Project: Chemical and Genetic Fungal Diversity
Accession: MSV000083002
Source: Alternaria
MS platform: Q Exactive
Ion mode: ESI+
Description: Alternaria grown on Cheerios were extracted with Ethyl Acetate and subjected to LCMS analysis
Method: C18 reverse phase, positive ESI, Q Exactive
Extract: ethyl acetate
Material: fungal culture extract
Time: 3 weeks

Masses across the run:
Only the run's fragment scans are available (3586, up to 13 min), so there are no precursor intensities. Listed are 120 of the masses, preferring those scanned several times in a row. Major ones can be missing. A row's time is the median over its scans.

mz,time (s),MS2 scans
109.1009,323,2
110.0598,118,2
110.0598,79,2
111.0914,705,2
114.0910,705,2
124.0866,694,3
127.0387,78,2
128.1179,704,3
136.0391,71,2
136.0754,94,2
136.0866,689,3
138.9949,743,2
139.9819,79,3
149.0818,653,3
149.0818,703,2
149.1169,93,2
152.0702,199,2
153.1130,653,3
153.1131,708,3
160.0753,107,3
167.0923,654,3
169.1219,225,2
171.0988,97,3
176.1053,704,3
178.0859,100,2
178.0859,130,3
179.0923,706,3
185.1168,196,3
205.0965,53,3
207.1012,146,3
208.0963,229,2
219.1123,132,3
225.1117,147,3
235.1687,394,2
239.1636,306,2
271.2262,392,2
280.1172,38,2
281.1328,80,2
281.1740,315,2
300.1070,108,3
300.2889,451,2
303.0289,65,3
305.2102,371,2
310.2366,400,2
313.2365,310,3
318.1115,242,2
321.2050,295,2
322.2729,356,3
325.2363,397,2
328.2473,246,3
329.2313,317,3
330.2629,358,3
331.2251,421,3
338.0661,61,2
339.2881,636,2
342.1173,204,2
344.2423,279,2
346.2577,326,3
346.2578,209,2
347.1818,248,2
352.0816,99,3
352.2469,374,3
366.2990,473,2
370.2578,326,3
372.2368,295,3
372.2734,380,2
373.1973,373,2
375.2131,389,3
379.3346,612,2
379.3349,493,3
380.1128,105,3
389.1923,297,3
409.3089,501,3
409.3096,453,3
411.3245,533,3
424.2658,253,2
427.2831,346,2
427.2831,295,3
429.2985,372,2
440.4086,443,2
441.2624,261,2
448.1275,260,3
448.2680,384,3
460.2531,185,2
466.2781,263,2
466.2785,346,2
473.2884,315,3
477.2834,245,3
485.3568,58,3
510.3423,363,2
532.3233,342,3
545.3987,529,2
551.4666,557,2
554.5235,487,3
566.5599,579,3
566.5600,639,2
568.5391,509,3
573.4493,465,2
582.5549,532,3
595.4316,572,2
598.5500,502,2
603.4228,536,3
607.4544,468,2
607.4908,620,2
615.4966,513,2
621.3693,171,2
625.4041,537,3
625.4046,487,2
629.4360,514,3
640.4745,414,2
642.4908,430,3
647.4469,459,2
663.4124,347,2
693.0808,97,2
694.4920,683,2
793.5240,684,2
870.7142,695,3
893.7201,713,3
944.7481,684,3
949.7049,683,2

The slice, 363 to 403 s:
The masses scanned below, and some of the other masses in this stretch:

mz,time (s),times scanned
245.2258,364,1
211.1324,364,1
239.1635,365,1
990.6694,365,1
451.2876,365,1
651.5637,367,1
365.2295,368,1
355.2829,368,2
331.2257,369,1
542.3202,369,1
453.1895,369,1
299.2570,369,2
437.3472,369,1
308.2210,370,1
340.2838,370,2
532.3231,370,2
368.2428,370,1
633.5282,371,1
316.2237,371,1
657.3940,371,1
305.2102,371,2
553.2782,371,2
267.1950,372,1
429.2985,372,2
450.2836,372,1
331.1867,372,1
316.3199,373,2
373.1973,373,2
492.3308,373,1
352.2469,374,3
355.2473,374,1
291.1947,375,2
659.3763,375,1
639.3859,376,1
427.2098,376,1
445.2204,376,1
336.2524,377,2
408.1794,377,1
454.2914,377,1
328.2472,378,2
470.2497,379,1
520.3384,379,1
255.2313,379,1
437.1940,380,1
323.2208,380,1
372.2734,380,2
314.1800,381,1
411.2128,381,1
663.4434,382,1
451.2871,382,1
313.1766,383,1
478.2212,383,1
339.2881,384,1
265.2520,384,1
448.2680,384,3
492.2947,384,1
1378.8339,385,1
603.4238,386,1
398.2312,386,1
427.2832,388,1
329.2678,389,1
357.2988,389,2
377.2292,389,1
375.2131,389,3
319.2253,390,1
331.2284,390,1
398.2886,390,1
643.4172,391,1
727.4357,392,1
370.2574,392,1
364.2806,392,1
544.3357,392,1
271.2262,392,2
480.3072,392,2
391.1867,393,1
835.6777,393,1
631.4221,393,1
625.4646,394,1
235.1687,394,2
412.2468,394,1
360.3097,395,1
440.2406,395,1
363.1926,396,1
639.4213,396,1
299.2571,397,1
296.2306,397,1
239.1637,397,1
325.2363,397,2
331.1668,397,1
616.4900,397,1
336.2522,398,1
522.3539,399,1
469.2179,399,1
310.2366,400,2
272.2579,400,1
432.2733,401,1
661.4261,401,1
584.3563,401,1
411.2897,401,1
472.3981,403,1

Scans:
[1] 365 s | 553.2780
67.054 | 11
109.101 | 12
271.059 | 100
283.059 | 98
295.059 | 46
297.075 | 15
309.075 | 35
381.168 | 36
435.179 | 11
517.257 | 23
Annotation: Best ion formula, uncertain: C32H41O8+.
Fragment ions:
- 517.257 C32H37O6+ loss of 2 H2O
- 435.179 C26H27O6+ loss of C6H14O2
- 381.168 C23H25O5+ loss of C9H16O3
- 309.075 C18H13O5+
- 297.075 C17H13O5+
- 295.059 C17H11O5+
- 283.059 C16H11O5+
- 271.059 C15H11O5+
- 109.101 C8H13+
- 67.054 C5H7+

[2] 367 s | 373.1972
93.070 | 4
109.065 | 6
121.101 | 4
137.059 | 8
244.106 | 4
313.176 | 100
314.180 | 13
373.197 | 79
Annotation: C20H30NaO5+; most likely C20H30O5 as [M+Na]+. No structure assigned.
Fragment ions:
- 373.197 precursor
- 313.176 C18H26NaO3+ loss of C2H4O2
- 137.059 C8H9O2+
- 109.065 C7H9O+
- 93.070 C7H9+

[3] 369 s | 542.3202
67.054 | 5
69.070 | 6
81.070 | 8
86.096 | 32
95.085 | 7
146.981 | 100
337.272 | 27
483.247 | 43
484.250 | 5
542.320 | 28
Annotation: C26H50NNaO7P+; most likely C26H50NO7P as [M+Na]+. No structure assigned.
Fragment ions:
- 542.320 precursor
- 483.247 C23H41NaO7P+ loss of C3H9N
- 337.272 C21H37O3+
- 146.981 C2H5NaO4P+
- 95.085 C7H11+
- 86.096 C5H12N+
- 81.070 C6H9+
- 69.070 C5H9+
- 67.054 C5H7+

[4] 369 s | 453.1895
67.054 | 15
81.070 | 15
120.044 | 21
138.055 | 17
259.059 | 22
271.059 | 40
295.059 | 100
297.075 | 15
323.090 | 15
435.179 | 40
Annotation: Best ion formula, uncertain: C26H29O7+.
Fragment ions:
- 435.179 C26H27O6+ loss of H2O
- 323.090 C19H15O5+ loss of C7H14O2
- 297.075 C17H13O5+ loss of C9H16O2
- 295.059 C17H11O5+ loss of C9H18O2
- 271.059 C15H11O5+ loss of C11H18O2
- 259.059 C14H11O5+ loss of C12H18O2
- 81.070 C6H9+
- 67.054 C5H7+

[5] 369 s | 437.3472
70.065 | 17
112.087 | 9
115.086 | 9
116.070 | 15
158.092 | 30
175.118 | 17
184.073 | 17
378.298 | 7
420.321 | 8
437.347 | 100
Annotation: Level 3: C24H44N4O3 | [M+H]+ | FA 18:2 amide of arginine or isomer. Double-bond position and branching are not determined.
Fragment ions:
- 437.347 precursor
- 378.298 C23H40NO3+ loss of CH5N3
- 175.118 C6H15N4O2+
- 158.092 C6H12N3O2+
- 116.070 C5H10NO2+
- 115.086 C5H11N2O+
- 112.087 C5H10N3+
- 70.065 C4H8N+

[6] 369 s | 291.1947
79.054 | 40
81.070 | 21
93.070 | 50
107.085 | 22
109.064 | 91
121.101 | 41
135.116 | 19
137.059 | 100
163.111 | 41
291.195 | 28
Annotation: Composition C18H27O3+; not identified further.
Fragment ions:
- 291.195 precursor
- 163.111 C11H15O+ loss of C7H12O2
- 137.059 C8H9O2+ loss of C10H18O
- 135.116 C10H15+ loss of C8H12O3
- 109.064 C7H9O+ loss of C11H18O2
- 107.085 C8H11+ loss of C10H16O3
- 93.070 C7H9+ loss of C11H18O3
- 81.070 C6H9+
- 79.054 C6H7+

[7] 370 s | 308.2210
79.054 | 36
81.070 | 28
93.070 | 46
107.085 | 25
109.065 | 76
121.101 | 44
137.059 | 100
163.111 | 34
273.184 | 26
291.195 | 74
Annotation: C18H30NO3+; most likely C18H26O3 as [M+NH4]+. No structure assigned.
Possible structures for C18H26O3 [M+NH4]+ (probability):
- oxabolone, CC12CCC3C4CCC(=O)C(O)=C4CCC3C1CCC2O 8%
- other 92%
Fragment ions:
- 291.195 C18H27O3+ loss of NH3
- 273.184 C18H25O2+ loss of H2O + NH3
- 163.111 C11H15O+ loss of C7H15NO2
- 137.059 C8H9O2+ loss of C10H21NO
- 109.065 C7H9O+ loss of C11H21NO2
- 107.085 C8H11+
- 93.070 C7H9+
- 81.070 C6H9+
- 79.054 C6H7+

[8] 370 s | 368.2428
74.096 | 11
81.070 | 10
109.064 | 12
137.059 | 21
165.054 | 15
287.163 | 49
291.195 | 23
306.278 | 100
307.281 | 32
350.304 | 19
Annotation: Appears at about the same time as scan 2, and the two masses fit one molecule, C20H30O5, as [M+Na]+ there and [M+NH4]+ here. That would make the ion C20H34NO5+.

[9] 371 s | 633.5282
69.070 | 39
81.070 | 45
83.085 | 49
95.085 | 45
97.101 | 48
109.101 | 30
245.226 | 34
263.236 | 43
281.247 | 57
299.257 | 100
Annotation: Composition C36H73O8+; not identified further.
Fragment ions:
- 299.257 C18H35O3+
- 281.247 C18H33O2+
- 263.236 C18H31O+
- 245.226 C18H29+
- 109.101 C8H13+
- 97.101 C7H13+
- 95.085 C7H11+
- 83.085 C6H11+
- 81.070 C6H9+
- 69.070 C5H9+

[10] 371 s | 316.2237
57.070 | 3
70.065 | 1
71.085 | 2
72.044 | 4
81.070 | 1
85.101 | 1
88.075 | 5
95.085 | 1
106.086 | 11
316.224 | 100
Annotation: Composition C18H31NNaO2+; not identified further. Another ion of the same compound would help confirm this.
Fragment ions:
- 316.224 precursor
- 106.086 C4H12NO2+
- 95.085 C7H11+
- 88.075 C4H10NO+
- 85.101 C6H13+
- 81.070 C6H9+
- 72.044 C3H6NO+
- 71.085 C5H11+
- 70.065 C4H8N+
- 57.070 C4H9+

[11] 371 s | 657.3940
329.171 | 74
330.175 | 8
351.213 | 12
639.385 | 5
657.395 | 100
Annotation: C36H58NaO9+; most likely C36H58O9 as [M+Na]+. No structure assigned.
Fragment ions:
- 657.395 precursor
- 639.385 C36H56NaO8+ loss of H2O
- 351.213 C18H32NaO5+
- 329.171 C18H26NaO4+

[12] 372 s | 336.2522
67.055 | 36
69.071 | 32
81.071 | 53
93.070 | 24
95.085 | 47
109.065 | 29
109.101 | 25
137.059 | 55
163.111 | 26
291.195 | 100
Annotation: Composition C20H34NO3+; not identified further.
Fragment ions:
- 291.195 C18H27O3+ loss of C2H7N
- 163.111 C11H15O+ loss of C9H19NO2
- 137.059 C8H9O2+ loss of C12H25NO
- 109.101 C8H13+
- 109.065 C7H9O+
- 95.085 C7H11+
- 93.070 C7H9+
- 81.071 C6H9+
- 69.071 C5H9+

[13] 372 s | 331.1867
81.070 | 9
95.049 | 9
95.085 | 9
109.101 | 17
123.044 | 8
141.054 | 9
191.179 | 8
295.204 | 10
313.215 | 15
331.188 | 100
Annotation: Best ion formula, uncertain: C18H28NaO4+. This scan alone may not settle the call.
Possible structures for C18H28O4 [M+Na]+ (probability):
- 5-O-Methylembelin, CCCCCCCCCCCC1=C(O)C(=O)C=C(OC)C1=O 18%
- 2-(2-heptoxyethoxy)ethyl benzoate, CCCCCCCOCCOCCOC(=O)c1ccccc1 4%
- other 78%
Fragment ions:
- 331.188 precursor
- 191.179 C14H23+ loss of C4H5NaO4
- 141.054 C7H9O3+ loss of C11H19NaO
- 123.044 C7H7O2+
- 109.101 C8H13+
- 95.085 C7H11+
- 95.049 C6H7O+
- 81.070 C6H9+

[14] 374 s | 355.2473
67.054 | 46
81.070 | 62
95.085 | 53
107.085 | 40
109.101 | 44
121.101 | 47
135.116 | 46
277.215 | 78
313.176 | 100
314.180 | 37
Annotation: C20H35O5+; most likely C20H34O5 as [M+H]+. No structure assigned.
Fragment ions:
- 277.215 C18H29O2+ loss of C2H6O3
- 135.116 C10H15+
- 109.101 C8H13+
- 107.085 C8H11+
- 95.085 C7H11+
- 81.070 C6H9+
- 67.054 C5H7+

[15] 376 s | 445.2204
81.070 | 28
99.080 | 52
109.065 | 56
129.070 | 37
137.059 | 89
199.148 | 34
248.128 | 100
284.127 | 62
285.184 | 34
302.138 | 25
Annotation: Composition C25H33O7+; not identified further. This scan alone may not settle the call.
Fragment ions:
- 285.184 C19H25O2+ loss of C6H8O5
- 199.148 C15H19+
- 137.059 C8H9O2+
- 129.070 C10H9+
- 109.065 C7H9O+
- 99.080 C6H11O+
- 81.070 C6H9+

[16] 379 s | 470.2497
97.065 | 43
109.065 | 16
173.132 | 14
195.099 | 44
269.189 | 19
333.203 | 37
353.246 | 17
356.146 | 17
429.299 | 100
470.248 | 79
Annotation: Best ion formula, uncertain: C25H37NNaO6+. Another ion of the same compound would help confirm this.
Fragment ions:
- 470.248 precursor
- 356.146 C18H23NNaO5+ loss of C7H14O
- 353.246 C24H33O2+ loss of CH4NNaO4
- 333.203 C18H30NaO4+ loss of C7H7NO2
- 269.189 C19H25O+
- 195.099 C9H16NaO3+
- 173.132 C13H17+
- 109.065 C7H9O+
- 97.065 C6H9O+

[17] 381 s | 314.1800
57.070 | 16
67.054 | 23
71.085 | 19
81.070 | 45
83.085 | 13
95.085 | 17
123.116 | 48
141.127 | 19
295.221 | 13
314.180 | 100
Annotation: Best ion formula, uncertain: C18H26NaO3+. The selected precursor is its M+1 isotope peak.

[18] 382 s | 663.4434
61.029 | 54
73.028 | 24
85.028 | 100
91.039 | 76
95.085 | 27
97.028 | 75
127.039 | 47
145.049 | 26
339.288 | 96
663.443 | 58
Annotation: By mass alone: 145.049 C6H9O4+, 127.039 C6H7O3+, 97.028 C5H5O2+, 95.085 C7H11+, 91.039 C3H7O3+, 85.028 C4H5O2+, 73.028 C3H5O2+, 61.029 C2H5O2+. Candidate ion formulas, none certain: C38H63O9+ 0.32.

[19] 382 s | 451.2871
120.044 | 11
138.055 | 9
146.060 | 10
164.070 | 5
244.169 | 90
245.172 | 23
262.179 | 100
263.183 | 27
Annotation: Best ion formula, uncertain: C25H40NO6+. The selected precursor is its M+1 isotope peak.

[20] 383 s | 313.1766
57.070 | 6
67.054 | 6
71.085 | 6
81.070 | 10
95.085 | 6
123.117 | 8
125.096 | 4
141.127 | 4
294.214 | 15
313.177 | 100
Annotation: C18H26NaO3+; most likely C18H26O3 as [M+Na]+. No structure assigned. This scan alone may not settle the call.
Fragment ions:
- 313.177 precursor
- 141.127 C9H17O+ loss of C9H9NaO2
- 125.096 C8H13O+ loss of C10H13NaO2
- 123.117 C9H15+ loss of C9H11NaO3
- 95.085 C7H11+
- 81.070 C6H9+
- 71.085 C5H11+
- 67.054 C5H7+
- 57.070 C4H9+

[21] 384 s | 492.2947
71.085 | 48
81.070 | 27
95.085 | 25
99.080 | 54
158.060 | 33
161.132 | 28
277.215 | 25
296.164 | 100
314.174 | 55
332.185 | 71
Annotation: Candidate ion formulas, none certain: C27H42NO7+ 0.52. Assuming C27H42NO7+: fragments: 332.185 C19H26NO4+, 314.174 C19H24NO3+, 277.215 C18H29O2+, 161.132 C12H17+, 158.060 C10H8NO+, 99.080 C6H11O+, 95.085 C7H11+, 81.070 C6H9+, 71.085 C5H11+.

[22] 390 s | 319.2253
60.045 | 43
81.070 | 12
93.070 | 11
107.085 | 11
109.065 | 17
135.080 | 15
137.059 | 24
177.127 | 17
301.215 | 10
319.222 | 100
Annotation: Precursor loses H2O to 301.215. By mass alone: 137.059 C8H9O2+, 135.080 C9H11O+, 109.065 C7H9O+, 107.085 C8H11+, 93.070 C7H9+, 81.070 C6H9+, 60.045 C2H6NO+.

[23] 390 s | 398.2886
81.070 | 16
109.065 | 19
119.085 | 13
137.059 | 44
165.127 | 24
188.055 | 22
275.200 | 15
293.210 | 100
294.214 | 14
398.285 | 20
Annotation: Best ion formula, uncertain: C22H40NO5+.
Fragment ions:
- 398.285 precursor
- 293.210 C18H29O3+ loss of C4H11NO2
- 188.055 C7H10NO5+
- 165.127 C11H17O+
- 137.059 C8H9O2+
- 119.085 C9H11+
- 109.065 C7H9O+
- 81.070 C6H9+

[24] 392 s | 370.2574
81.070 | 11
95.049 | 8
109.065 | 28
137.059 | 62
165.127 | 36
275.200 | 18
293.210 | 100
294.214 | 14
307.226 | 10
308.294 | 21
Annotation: C20H36NO5+; most likely C20H32O5 as [M+NH4]+. No structure assigned.
Fragment ions:
- 307.226 C19H31O3+ loss of CH5NO2
- 293.210 C18H29O3+ loss of C2H7NO2
- 275.200 C18H27O2+
- 165.127 C11H17O+
- 137.059 C8H9O2+
- 109.065 C7H9O+
- 95.049 C6H7O+
- 81.070 C6H9+

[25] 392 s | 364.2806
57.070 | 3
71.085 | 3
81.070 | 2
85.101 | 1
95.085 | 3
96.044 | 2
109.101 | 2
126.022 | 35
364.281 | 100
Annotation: Best ion formula, uncertain: C20H39NNaO3+. Another ion of the same compound would help confirm this.

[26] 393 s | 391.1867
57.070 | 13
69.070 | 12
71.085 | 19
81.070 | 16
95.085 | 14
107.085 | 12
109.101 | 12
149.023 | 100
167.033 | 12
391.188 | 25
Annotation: Elutes with scan 24, and the two masses fit one molecule, C20H32O5, as [M+NH4]+ there and [M+K]+ here. Going by this scan only: Best ion formula, uncertain: C23H28NaO4+. Another ion of the same compound would help confirm this.
Fragment ions:
- 391.188 precursor
- 167.033 C8H7O4+
- 149.023 C8H5O3+
- 109.101 C8H13+
- 107.085 C8H11+
- 95.085 C7H11+
- 81.070 C6H9+
- 71.085 C5H11+
- 69.070 C5H9+
- 57.070 C4H9+

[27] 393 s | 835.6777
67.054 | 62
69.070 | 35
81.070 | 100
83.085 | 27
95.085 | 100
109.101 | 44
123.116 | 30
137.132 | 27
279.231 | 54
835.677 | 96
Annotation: By mass alone: 137.132 C10H17+, 123.116 C9H15+, 109.101 C8H13+, 95.085 C7H11+, 83.085 C6H11+, 81.070 C6H9+, 69.070 C5H9+, 67.054 C5H7+.

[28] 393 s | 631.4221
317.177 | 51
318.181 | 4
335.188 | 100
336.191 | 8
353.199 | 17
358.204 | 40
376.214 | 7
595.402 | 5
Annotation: Best ion formula, uncertain: C33H60NO10+. The selected precursor is its M+1 isotope peak.

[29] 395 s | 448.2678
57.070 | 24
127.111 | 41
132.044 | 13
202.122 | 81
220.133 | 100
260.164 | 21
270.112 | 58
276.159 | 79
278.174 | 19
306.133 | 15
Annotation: Best ion formula, uncertain: C25H38NO6+. This scan alone may not settle the call.
Fragment ions:
- 306.133 C16H20NO5+ loss of C9H18O
- 278.174 C16H24NO3+ loss of C9H14O3
- 276.159 C16H22NO3+ loss of C9H16O3
- 260.164 C16H22NO2+ loss of C9H16O4
- 220.133 C13H18NO2+
- 202.122 C13H16NO+
- 132.044 C8H6NO+
- 127.111 C8H15O+
- 57.070 C4H9+

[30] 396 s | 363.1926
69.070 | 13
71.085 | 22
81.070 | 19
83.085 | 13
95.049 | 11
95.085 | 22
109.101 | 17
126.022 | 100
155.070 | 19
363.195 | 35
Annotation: Best ion formula, uncertain: C19H32KO4+. Another ion of the same compound would help confirm this.
Fragment ions:
- 363.195 precursor
- 155.070 C8H11O3+
- 109.101 C8H13+
- 95.085 C7H11+
- 95.049 C6H7O+
- 83.085 C6H11+
- 81.070 C6H9+
- 71.085 C5H11+
- 69.070 C5H9+

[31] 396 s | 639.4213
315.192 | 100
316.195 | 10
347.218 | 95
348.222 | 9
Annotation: C37H60NaO7+; most likely C37H60O7 as [M+Na]+. No structure assigned.
Fragment ions:
- 347.218 C19H32NaO4+
- 315.192 C18H28NaO3+

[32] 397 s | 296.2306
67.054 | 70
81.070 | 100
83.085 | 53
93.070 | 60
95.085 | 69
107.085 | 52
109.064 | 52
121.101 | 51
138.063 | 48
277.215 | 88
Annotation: By mass alone: 95.085 C7H11+, 93.070 C7H9+, 83.085 C6H11+, 81.070 C6H9+, 67.054 C5H7+.

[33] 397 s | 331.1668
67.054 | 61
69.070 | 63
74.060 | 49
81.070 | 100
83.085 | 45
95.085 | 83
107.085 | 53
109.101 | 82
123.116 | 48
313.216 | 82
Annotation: By mass alone: 123.116 C9H15+, 109.101 C8H13+, 107.085 C8H11+, 95.085 C7H11+, 83.085 C6H11+, 81.070 C6H9+, 74.060 C3H8NO+, 69.070 C5H9+, 67.054 C5H7+.

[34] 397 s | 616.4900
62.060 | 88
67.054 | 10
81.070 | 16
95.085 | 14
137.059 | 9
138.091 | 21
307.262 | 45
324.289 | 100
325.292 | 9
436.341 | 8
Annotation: By mass alone: 138.091 C8H12NO+, 137.059 C8H9O2+, 95.085 C7H11+, 81.070 C6H9+, 67.054 C5H7+, 62.060 C2H8NO+. Candidate ion formulas, none certain: C38H66NO5+ 0.42.

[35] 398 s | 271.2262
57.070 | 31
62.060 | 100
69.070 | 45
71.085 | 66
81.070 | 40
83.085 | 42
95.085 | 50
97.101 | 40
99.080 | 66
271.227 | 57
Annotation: Composition C16H31O3+; not identified further.
Fragment ions:
- 271.227 precursor
- 99.080 C6H11O+ loss of C10H20O2
- 97.101 C7H13+ loss of C9H18O3
- 95.085 C7H11+ loss of C9H20O3
- 83.085 C6H11+ loss of C10H20O3
- 81.070 C6H9+ loss of C10H22O3
- 71.085 C5H11+
- 69.070 C5H9+
- 57.070 C4H9+

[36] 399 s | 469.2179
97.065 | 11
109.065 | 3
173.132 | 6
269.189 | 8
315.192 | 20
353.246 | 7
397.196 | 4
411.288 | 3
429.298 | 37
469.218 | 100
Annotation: Composition C25H34NaO7+; not identified further. Another ion of the same compound would help confirm this.
Fragment ions:
- 469.218 precursor
- 397.196 C22H30NaO5+ loss of C3H4O2
- 315.192 C18H28NaO3+ loss of C7H6O4
- 269.189 C19H25O+
- 173.132 C13H17+
- 109.065 C7H9O+
- 97.065 C6H9O+

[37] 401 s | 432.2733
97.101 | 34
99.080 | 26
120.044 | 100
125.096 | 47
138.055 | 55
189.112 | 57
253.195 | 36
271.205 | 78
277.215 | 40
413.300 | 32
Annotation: C25H38NO5+; most likely C25H37NO5 as [M+H]+. No structure assigned.
Fragment ions:
- 277.215 C18H29O2+ loss of C7H9NO3
- 271.205 C19H27O+ loss of C6H11NO4
- 253.195 C19H25+ loss of C6H13NO5
- 189.112 C9H17O4+
- 138.055 C7H8NO2+
- 125.096 C8H13O+
- 120.044 C7H6NO+
- 99.080 C6H11O+
- 97.101 C7H13+

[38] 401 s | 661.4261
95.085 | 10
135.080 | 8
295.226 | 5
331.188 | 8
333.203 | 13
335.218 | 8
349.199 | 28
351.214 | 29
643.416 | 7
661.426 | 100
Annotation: Best ion formula, uncertain: C36H62NaO9+.
Fragment ions:
- 661.426 precursor
- 643.416 C36H60NaO8+ loss of H2O
- 351.214 C18H32NaO5+
- 349.199 C18H30NaO5+
- 335.218 C18H32NaO4+
- 333.203 C18H30NaO4+
- 331.188 C18H28NaO4+
- 295.226 C18H31O3+
- 135.080 C9H11O+
- 95.085 C7H11+

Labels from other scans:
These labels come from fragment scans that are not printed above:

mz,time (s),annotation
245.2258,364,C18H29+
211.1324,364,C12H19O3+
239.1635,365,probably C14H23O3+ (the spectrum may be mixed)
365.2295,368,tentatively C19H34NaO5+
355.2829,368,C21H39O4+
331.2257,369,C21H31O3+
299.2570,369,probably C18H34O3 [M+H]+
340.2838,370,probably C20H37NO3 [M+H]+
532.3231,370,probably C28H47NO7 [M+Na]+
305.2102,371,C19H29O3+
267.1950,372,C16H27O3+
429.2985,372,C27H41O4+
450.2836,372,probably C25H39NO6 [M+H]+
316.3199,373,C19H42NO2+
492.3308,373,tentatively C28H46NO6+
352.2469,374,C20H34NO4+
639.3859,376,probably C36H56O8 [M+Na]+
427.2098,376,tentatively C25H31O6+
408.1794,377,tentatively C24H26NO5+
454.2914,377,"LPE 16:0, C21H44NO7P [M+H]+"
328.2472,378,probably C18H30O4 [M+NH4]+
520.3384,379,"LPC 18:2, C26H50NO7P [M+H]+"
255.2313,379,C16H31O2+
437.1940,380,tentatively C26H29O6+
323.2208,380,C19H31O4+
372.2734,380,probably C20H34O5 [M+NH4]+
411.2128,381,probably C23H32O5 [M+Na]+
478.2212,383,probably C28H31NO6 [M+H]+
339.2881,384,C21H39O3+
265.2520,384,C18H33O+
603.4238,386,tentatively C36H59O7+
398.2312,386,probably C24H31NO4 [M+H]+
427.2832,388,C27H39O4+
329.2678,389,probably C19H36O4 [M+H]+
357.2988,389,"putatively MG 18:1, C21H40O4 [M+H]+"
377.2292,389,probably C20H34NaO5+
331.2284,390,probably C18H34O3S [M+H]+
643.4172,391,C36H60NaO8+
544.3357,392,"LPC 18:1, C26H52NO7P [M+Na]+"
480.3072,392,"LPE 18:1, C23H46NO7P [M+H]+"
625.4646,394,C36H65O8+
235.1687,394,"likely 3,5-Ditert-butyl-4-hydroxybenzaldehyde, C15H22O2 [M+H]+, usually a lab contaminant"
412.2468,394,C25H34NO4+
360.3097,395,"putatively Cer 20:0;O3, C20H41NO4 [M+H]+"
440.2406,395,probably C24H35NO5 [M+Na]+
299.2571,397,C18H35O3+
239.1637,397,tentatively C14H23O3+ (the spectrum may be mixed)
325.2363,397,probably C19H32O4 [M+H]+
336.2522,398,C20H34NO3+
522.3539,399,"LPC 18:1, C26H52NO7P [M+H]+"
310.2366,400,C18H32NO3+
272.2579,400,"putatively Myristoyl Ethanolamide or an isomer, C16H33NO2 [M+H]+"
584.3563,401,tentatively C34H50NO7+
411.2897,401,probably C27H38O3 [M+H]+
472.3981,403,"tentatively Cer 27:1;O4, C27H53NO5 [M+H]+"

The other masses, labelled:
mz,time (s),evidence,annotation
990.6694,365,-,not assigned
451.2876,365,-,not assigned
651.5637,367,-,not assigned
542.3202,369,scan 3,probably C26H50NO7P [M+Na]+
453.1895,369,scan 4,tentatively C26H29O7+
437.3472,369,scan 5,"tentatively FA 18:2 amide of arginine or an isomer, C24H44N4O3 [M+H]+"
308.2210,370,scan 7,probably C18H26O3 [M+NH4]+
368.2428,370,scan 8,probably C20H30O5 [M+NH4]+
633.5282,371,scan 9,C36H73O8+
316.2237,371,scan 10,probably C18H31NNaO2+
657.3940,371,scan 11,probably C36H58O9 [M+Na]+
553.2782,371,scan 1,tentatively C32H41O8+
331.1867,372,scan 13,tentatively C18H28NaO4+
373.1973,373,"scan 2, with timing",probably [M+Na]+ of the molecule that gives 368.2428 (C20H30O5)
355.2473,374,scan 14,probably C20H34O5 [M+H]+
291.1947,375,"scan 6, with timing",probably [M+H]+ of the molecule that gives 308.2210 (C18H26O3)
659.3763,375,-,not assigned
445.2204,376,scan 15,probably C25H33O7+
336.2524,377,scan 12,C20H34NO3+
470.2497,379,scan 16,tentatively C25H37NNaO6+
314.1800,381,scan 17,perhaps an isotope peak of C18H26NaO3+
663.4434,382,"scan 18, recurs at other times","not assigned (perhaps background, or a peak's tail)"
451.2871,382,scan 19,perhaps an isotope peak of C25H40NO6+
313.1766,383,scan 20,probably C18H26O3 [M+Na]+
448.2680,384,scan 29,tentatively C25H38NO6+
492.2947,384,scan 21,not assigned
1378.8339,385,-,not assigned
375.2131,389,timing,probably [M+Na]+ of the molecule that gives 370.2574 (C20H32O5)
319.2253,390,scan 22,not assigned
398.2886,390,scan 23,tentatively C22H40NO5+
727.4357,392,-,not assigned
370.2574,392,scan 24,probably C20H32O5 [M+NH4]+
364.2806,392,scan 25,tentatively C20H39NNaO3+
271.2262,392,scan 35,C16H31O3+
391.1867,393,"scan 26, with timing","tentatively C23H28NaO4+, though it may just be [M+K]+ of the molecule that gives 370.2574 (C20H32O5)"
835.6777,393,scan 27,not assigned
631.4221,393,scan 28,perhaps an isotope peak of C33H60NO10+
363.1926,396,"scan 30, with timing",probably [M+K]+ of the molecule that gives 325.2363 (C19H32O4)
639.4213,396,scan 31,probably C37H60O7 [M+Na]+
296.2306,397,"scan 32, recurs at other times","not assigned (perhaps background, or a peak's tail)"
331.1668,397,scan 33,not assigned
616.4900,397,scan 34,not assigned
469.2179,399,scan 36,probably C25H34NaO7+
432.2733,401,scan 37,probably C25H37NO5 [M+H]+
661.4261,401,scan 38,tentatively C36H62NaO9+

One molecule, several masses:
- At 370 s, 2 masses probably come from one molecule, C18H26O3: 308.2210 [M+NH4]+ and 291.1947 [M+H]+.
- At 370 s, 2 masses probably come from one molecule, C20H30O5: 368.2428 [M+NH4]+ and 373.1973 [M+Na]+.
- At 392 s, 2 masses probably come from one molecule, C20H32O5: 370.2574 [M+NH4]+ and 375.2131 [M+Na]+.
- At 397 s, 2 masses probably come from one molecule, C19H32O4: 325.2363 [M+H]+ and 363.1926 [M+K]+.